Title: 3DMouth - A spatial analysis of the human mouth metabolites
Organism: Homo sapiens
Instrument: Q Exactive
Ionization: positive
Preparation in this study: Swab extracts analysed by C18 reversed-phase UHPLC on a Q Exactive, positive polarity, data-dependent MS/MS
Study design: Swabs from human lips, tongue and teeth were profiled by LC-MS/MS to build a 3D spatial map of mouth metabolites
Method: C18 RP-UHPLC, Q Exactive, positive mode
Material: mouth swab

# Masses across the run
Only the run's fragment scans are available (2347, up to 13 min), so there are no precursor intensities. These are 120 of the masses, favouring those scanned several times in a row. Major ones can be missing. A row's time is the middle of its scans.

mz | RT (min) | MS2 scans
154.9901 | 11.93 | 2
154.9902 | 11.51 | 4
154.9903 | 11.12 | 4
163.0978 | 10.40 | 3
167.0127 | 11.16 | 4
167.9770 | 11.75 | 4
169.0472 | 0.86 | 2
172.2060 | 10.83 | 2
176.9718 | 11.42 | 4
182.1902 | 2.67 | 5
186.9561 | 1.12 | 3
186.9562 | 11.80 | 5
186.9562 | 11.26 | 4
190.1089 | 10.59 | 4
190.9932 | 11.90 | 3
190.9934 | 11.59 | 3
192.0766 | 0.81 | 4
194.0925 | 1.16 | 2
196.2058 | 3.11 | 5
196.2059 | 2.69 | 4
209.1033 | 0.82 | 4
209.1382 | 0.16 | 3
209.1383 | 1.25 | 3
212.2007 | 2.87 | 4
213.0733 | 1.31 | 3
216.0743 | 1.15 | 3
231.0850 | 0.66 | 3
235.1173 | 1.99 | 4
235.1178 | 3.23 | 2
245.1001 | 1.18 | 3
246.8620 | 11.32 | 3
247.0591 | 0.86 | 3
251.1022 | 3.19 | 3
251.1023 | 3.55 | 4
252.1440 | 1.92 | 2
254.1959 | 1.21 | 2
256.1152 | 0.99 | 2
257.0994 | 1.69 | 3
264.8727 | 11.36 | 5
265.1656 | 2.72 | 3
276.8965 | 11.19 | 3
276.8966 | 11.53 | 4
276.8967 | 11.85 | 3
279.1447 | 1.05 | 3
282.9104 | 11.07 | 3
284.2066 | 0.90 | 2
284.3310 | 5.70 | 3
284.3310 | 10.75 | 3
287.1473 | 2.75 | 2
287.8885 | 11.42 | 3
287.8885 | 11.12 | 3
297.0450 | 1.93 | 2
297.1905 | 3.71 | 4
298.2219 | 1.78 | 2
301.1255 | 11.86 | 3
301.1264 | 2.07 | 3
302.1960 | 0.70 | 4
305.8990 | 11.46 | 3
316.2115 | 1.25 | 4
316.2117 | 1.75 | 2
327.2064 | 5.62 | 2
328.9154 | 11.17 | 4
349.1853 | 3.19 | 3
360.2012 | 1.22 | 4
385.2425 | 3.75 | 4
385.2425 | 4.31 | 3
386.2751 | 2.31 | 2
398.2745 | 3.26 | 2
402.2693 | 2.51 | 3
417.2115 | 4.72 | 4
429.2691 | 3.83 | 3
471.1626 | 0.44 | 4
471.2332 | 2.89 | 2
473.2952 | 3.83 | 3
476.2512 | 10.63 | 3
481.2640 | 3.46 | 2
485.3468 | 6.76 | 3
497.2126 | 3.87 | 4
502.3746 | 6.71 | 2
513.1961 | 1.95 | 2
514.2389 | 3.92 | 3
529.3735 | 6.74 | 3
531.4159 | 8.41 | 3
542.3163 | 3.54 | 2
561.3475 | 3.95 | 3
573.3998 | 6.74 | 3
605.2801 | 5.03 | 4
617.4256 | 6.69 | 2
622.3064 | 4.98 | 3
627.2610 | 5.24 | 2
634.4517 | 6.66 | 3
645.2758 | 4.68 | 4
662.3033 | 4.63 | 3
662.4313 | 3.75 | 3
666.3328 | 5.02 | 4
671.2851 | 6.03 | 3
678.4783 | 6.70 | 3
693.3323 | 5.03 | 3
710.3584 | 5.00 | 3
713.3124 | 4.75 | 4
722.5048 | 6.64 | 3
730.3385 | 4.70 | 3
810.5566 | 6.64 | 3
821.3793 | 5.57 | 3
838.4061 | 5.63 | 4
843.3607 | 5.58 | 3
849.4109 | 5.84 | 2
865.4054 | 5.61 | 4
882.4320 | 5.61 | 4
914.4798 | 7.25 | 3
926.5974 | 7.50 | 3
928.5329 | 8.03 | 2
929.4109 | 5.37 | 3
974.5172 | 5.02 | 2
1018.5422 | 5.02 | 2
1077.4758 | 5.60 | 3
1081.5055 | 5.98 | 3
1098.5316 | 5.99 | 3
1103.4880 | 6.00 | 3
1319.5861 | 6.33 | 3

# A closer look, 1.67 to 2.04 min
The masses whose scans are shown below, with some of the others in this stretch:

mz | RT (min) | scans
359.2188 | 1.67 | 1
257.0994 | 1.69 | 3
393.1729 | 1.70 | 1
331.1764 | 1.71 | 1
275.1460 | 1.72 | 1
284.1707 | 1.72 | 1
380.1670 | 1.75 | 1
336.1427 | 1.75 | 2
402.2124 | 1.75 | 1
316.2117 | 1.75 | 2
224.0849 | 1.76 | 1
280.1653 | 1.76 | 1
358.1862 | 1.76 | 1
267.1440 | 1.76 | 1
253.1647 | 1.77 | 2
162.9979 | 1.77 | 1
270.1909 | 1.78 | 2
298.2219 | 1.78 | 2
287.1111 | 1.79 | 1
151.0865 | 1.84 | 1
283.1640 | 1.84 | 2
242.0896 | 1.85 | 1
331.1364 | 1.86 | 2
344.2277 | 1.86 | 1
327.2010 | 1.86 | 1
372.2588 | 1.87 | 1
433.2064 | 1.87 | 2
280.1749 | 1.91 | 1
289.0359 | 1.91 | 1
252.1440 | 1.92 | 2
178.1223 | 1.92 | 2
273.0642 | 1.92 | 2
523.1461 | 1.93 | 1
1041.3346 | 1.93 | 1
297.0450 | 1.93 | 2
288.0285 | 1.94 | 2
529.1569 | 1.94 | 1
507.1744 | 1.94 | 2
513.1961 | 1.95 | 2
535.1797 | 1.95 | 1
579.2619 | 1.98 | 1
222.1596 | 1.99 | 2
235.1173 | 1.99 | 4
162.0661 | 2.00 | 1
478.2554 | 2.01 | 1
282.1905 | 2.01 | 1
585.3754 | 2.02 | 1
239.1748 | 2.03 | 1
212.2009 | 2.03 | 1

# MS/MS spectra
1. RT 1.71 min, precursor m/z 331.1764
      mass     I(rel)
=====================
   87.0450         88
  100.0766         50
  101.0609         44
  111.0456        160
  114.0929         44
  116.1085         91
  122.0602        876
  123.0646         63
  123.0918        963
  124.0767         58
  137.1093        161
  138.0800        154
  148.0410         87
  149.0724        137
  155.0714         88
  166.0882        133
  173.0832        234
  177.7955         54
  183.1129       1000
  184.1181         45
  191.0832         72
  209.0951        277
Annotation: Low-mass fragments fit 116.1085 C6H14NO+, 111.0456 C6H7O2+, 87.0450 C4H7O2+. Candidate ion formulas, none certain: C17H23N4O3+, score 0.33.

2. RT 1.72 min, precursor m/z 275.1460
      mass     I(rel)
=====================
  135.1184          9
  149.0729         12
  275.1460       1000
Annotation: The ion is C11H24NaO6+. This ion alone may not settle the call.

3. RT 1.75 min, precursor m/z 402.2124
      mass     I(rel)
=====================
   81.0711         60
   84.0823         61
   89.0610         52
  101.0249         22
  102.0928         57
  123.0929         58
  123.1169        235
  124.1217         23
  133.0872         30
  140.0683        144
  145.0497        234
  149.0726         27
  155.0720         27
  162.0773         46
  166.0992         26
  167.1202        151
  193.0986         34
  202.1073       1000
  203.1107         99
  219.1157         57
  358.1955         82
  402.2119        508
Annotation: C19H32NO8+; most likely C19H31NO8 as [M+H]+. No structure assigned. A better scan would help confirm this. Confidence 0.92.
Chance of each structure for C19H31NO8 [M+H]+:
  CC1(C)CC(OC(=O)CCC(=O)O)CC(C)(C)N1CCOC(=O)CCC(=O)O (in silico) 20%
  other 80%

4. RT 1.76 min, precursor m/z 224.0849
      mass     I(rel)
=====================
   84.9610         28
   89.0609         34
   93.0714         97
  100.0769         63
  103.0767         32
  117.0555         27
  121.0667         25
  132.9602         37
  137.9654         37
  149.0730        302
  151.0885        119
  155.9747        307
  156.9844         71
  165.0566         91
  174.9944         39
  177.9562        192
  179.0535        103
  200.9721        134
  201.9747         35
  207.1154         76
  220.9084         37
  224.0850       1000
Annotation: Low-mass fragments fit 93.0714 C7H9+.

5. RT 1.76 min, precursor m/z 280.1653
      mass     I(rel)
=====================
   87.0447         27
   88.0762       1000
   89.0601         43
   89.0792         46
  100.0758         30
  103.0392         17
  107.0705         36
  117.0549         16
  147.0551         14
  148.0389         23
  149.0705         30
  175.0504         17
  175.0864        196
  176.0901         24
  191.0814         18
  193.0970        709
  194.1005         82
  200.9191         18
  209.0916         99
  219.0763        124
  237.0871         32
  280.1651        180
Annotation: C14H22N3O3+; most likely C14H21N3O3 as [M+H]+. No structure assigned. Confidence 0.84.

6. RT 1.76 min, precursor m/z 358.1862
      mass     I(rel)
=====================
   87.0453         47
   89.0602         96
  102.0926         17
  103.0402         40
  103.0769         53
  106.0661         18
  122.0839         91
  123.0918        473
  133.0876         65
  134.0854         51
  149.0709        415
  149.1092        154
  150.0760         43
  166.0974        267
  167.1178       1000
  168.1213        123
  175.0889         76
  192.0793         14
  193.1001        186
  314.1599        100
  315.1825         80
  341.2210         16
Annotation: C18H24N5O3+; most likely C18H23N5O3 as [M+H]+. No structure assigned. Confidence 0.87.

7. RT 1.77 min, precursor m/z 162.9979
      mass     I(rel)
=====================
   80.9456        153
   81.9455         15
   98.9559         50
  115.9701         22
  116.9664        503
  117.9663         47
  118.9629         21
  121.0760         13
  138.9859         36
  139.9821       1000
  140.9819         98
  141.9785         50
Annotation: Reads as inorganic or metal-containing ion. Confidence 0.80.

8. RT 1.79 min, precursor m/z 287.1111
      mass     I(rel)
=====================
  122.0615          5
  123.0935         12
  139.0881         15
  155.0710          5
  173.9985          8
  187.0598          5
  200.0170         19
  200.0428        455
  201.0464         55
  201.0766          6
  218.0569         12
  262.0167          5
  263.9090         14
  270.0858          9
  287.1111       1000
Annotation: C12H16N4NaO3+; most likely C12H16N4O3 as [M+Na]+. No structure assigned. This ion alone may not settle the call. Confidence 0.80.

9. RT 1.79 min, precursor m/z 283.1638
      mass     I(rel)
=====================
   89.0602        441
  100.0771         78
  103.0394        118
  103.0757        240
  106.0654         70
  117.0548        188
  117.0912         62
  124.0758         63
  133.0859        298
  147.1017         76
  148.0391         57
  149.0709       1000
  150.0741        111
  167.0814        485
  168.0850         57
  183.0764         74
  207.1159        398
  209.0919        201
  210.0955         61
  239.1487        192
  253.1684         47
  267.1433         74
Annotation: Fragments: 209.0919 C10H13N2O3+, 167.0814 C8H11N2O2+, 149.0709 C8H9N2O+, 117.0548 C5H9O3+, 103.0757 C5H11O2+, 103.0394 C4H7O3+. Tentative composition C14H23N2O4+. Confidence 0.53.

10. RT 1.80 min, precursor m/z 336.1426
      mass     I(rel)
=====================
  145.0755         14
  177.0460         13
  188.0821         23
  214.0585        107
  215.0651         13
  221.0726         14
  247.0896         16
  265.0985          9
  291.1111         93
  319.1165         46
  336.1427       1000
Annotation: Precursor loses NH3 to 319.1165. Tentative composition C16H19N5NaO2+. A better scan would help confirm this. Confidence 0.70.

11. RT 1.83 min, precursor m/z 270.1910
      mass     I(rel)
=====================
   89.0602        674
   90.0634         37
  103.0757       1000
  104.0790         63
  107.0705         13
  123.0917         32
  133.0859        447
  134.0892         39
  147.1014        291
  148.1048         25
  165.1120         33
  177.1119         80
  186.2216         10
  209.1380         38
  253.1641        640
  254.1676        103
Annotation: 2,5,8,11,14-Pentaoxahexadecan-16-ol, COCCOCCOCCOCCOCCO; C11H24O6, [M+NH4]+. No standard was run. Confidence 0.95.
Chance of each structure for C11H24O6 [M+NH4]+:
  2,5,8,11,14-Pentaoxahexadecan-16-ol, COCCOCCOCCOCCOCCO 95%
  other 5%

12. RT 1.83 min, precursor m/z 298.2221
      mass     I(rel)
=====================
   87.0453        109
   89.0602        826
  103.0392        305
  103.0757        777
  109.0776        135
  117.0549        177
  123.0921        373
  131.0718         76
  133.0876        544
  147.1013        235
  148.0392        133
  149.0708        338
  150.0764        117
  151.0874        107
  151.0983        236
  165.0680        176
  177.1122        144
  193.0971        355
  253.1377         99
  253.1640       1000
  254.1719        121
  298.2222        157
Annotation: Precursor loses C2H7N to 253.1640. Tentative composition C13H32NO6+. Confidence 0.57.

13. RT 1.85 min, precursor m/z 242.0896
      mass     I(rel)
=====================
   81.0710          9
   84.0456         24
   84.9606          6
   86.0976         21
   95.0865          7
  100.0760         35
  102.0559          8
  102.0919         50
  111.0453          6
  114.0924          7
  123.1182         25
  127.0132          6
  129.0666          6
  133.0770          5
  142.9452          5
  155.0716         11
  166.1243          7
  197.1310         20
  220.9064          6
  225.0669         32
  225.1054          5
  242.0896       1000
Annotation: The ion is C11H13N3NaO2+. This ion alone may not settle the call.

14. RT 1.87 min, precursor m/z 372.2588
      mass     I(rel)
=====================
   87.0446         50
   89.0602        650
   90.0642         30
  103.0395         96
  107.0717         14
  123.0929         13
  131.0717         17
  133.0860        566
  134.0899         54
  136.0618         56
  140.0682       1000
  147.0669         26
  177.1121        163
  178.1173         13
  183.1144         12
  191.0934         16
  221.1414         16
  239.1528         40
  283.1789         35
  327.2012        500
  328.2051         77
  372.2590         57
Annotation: Precursor loses C2H7N to 327.2012. C16H38NO8+; most likely C16H34O8 as [M+NH4]+. No structure assigned. Confidence 0.89. Likely class: Organooxygen compounds. A better scan would help confirm this.
Chance of each structure for C16H34O8 [M+NH4]+:
  CCOCCOCCOCCOCCOCCOCCOCCO 16%
  other 84%

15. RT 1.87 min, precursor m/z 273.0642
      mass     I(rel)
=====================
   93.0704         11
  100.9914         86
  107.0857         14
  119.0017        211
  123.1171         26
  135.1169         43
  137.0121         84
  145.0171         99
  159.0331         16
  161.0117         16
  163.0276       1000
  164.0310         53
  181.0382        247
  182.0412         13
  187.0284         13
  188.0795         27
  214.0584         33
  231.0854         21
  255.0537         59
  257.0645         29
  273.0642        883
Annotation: Candidate ion formulas, none certain: C9H13N4O4S+, score 0.10.

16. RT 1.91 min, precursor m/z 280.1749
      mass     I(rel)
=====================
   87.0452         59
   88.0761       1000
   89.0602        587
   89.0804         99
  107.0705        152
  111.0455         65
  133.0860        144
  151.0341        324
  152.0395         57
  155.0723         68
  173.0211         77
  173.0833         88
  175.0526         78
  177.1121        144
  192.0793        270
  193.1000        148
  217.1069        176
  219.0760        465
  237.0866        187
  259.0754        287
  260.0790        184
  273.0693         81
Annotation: Tentative composition C12H26NO6+. A better scan would help confirm this. Confidence 0.74.

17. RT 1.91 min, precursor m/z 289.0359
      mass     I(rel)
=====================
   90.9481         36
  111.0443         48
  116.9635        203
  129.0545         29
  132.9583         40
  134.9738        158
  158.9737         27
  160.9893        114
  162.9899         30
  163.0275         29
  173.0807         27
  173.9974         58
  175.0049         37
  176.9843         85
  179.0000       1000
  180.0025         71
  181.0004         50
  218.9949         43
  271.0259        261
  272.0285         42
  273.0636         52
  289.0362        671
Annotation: Reads as metal adduct ion. Confidence 0.61.

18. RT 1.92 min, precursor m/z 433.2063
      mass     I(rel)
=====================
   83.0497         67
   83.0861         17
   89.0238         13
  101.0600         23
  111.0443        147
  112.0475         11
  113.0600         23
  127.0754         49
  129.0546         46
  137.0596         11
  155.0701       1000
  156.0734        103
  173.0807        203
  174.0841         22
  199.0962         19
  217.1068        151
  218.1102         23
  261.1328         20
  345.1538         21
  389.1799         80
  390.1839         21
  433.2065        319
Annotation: [M+H]+ of C20H32O10; best candidate, uncertain: 1,4,7,14,17,20-hexaoxacyclohexacosane-8,13,21,26-tetrone, O=C1CCCCC(=O)OCCOCCOC(=O)CCCCC(=O)OCCOCCO1. Confidence 0.67. Likely class: Carboxylic acids and derivatives.
Chance of each structure for C20H32O10 [M+H]+:
  1,4,7,14,17,20-hexaoxacyclohexacosane-8,13,21,26-tetrone, O=C1CCCCC(=O)OCCOCCOC(=O)CCCCC(=O)OCCOCCO1 67%
  other 33%

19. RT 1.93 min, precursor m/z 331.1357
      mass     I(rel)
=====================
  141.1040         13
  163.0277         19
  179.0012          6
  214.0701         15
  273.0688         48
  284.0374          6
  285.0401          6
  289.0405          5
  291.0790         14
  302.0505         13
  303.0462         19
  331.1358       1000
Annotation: The ion is C13H24NaO8+. This ion alone may not settle the call.

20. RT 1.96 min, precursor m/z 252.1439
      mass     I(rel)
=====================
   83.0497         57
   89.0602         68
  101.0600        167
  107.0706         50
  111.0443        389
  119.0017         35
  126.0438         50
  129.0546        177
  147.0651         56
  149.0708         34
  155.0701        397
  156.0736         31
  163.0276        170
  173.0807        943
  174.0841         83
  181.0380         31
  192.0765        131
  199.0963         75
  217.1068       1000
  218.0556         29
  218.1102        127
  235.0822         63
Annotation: Precursor loses H2O + NH3 to 217.1068. [M+NH4]+ of C10H18O6; a weak lead is 6-[2-(2-hydroxyethoxy)ethoxy]-6-oxohexanoic acid, O=C(O)CCCCC(=O)OCCOCCO or something close to it. Confidence 0.52.
Chance of each structure for C10H18O6 [M+NH4]+:
  6-[2-(2-hydroxyethoxy)ethoxy]-6-oxohexanoic acid, O=C(O)CCCCC(=O)OCCOCCO 41%
  bis(2-hydroxyethyl) hexanedioate, O=C(CCCCC(=O)OCCO)OCCO 22%
  bis(2-hydroxyethyl) 3-methylpentanedioate, CC(CC(=O)OCCO)CC(=O)OCCO 4%
  other 33%

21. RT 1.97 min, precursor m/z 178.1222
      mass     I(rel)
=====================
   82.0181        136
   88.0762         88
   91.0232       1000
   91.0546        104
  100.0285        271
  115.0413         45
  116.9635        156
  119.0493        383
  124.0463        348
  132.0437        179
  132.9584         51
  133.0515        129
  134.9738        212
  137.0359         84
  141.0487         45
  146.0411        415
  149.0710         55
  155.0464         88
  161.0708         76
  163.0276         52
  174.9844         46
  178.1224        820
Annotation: Precursor loses C3H9N to 119.0493. The ion is C11H16NO+. A better scan would help confirm this. Much of the strong signal is not assigned to this ion.

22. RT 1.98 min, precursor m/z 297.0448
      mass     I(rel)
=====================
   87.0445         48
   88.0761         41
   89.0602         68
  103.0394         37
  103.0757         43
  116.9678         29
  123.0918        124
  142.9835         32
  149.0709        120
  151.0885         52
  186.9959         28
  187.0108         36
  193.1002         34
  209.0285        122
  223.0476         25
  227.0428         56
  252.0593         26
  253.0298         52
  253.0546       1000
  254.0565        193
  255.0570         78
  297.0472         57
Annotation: Precursor loses CO2 to 253.0546. Low-mass fragments fit 89.0602 C4H9O2+. Candidate ion formulas, none certain: C12H14N2O3PS+, score 0.30.

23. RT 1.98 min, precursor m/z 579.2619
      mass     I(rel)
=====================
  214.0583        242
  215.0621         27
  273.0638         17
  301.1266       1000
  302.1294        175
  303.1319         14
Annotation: C24H44NaO14+; most likely C12H22O7 as [2M+Na]+. No structure assigned. This ion alone may not settle the call. Confidence 0.80.

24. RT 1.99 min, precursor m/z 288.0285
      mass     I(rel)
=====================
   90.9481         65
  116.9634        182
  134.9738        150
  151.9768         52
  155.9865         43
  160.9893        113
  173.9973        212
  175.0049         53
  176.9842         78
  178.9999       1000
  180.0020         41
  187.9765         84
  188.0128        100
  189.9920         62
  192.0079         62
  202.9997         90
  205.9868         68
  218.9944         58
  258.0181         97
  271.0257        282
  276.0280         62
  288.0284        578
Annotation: Likely iron adduct ion: FeC10H16O6+. Confidence 0.79.

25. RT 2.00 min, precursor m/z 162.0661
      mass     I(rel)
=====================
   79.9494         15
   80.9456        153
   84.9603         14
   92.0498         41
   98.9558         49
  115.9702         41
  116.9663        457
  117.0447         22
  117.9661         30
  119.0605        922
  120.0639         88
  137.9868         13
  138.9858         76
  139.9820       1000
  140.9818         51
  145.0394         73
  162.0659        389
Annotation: Precursor loses HNCO to 119.0605. C8H8N3O+; most likely C8H7N3O as [M+H]+. No structure assigned. Much of the strong signal is not assigned to this ion.

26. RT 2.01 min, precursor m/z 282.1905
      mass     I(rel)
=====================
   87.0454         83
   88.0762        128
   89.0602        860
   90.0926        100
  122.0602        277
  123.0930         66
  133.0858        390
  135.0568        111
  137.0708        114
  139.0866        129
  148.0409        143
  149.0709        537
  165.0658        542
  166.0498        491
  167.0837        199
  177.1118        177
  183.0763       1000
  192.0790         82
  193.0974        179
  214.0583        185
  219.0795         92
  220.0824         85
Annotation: Tentative composition C12H28NO6+. The call may need more than this one scan. Much of the strong signal is not assigned to this ion.

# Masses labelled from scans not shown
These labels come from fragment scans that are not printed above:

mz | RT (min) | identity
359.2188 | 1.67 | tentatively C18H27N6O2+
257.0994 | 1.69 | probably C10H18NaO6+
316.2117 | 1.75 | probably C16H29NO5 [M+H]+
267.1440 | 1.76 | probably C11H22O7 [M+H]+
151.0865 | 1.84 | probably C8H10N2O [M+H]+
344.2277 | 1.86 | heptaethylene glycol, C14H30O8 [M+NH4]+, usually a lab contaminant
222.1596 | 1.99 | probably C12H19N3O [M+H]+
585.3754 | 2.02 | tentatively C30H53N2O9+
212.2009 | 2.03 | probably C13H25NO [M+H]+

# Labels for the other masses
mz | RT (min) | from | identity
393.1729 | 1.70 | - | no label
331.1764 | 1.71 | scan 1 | no label
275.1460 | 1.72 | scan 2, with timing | probably [M+Na]+ of the molecule that gives 270.1909 (2,5,8,11,14-Pentaoxahexadecan-16-ol), usually a lab contaminant
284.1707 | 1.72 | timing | probably [M+NH4]+ of the molecule that gives 267.1440 (C11H22O7)
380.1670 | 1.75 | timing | probably [M+Na]+ of the molecule that gives 358.1862 (C18H23N5O3)
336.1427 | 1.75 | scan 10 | tentatively C16H19N5NaO2+
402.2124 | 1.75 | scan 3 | probably C19H31NO8 [M+H]+
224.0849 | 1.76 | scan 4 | no label
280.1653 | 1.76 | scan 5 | probably C14H21N3O3 [M+H]+
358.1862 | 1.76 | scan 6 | probably C18H23N5O3 [M+H]+
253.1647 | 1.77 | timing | probably [M+H]+ of the molecule that gives 270.1909 (2,5,8,11,14-Pentaoxahexadecan-16-ol), usually a lab contaminant
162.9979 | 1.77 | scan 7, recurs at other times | probably an inorganic or metal-containing ion (perhaps background, or a peak's tail)
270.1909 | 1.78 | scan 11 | 2,5,8,11,14-Pentaoxahexadecan-16-ol, C11H24O6 [M+NH4]+, usually a lab contaminant
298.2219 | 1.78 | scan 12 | tentatively C13H32NO6+, in a PEG-type series, so probably a contaminant
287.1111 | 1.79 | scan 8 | probably C12H16N4O3 [M+Na]+
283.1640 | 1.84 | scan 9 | tentatively C14H23N2O4+
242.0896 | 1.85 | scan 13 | probably C11H13N3NaO2+
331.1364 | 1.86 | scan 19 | probably C13H24NaO8+
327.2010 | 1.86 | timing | probably [M+H]+ of the molecule that gives 344.2277 (heptaethylene glycol), usually a lab contaminant
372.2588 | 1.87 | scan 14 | probably C16H34O8 [M+NH4]+, in a PEG-type series, so probably a contaminant
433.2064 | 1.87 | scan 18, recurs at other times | tentatively 1,4,7,14,17,20-hexaoxacyclohexacosane-8,13,21,26-tetrone, C20H32O10 [M+H]+, usually a lab contaminant (perhaps background, or a peak's tail)
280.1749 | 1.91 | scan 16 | tentatively C12H26NO6+
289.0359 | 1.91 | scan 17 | probably a metal adduct ion
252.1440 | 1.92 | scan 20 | tentatively 6-[2-(2-hydroxyethoxy)ethoxy]-6-oxohexanoic acid or an isomer, C10H18O6 [M+NH4]+, usually a lab contaminant
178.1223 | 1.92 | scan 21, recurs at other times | probably C11H16NO+ (the spectrum may be mixed) (perhaps background, or a peak's tail)
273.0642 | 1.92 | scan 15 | no label
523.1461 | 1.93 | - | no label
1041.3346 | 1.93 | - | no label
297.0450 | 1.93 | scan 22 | no label
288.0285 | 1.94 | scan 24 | probably an iron adduct ion
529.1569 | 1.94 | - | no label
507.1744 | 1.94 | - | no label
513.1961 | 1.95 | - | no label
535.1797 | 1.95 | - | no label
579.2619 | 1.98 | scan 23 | probably C12H22O7 [2M+Na]+
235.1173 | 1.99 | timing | probably [M+H]+ of the molecule that gives 252.1440 (C10H18O6), usually a lab contaminant
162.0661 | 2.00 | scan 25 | probably C8H7N3O [M+H]+ (the spectrum may be mixed)
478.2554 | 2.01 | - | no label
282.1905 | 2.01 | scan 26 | tentatively C12H28NO6+ (the spectrum may be mixed)
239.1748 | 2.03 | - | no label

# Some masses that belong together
- At 1.76 min, 2 masses probably come from one molecule, C18H23N5O3: 358.1862 [M+H]+ and 380.1670 [M+Na]+.
- At 1.76 min, 2 masses probably come from one molecule, C11H22O7: 267.1440 [M+H]+ and 284.1707 [M+NH4]+.
- At 1.78 min, 3 masses probably come from one molecule, 2,5,8,11,14-Pentaoxahexadecan-16-ol (C11H24O6), usually a lab contaminant: 270.1909 [M+NH4]+, 253.1647 [M+H]+ and 275.1460 [M+Na]+.
- At 1.86 min, 2 masses probably come from one molecule, heptaethylene glycol (C14H30O8), usually a lab contaminant: 344.2277 [M+NH4]+ and 327.2010 [M+H]+.
- At 1.92 min, 2 masses probably come from one molecule, tentatively 6-[2-(2-hydroxyethoxy)ethoxy]-6-oxohexanoic acid or an isomer (C10H18O6), usually a lab contaminant: 252.1440 [M+NH4]+ and 235.1173 [M+H]+.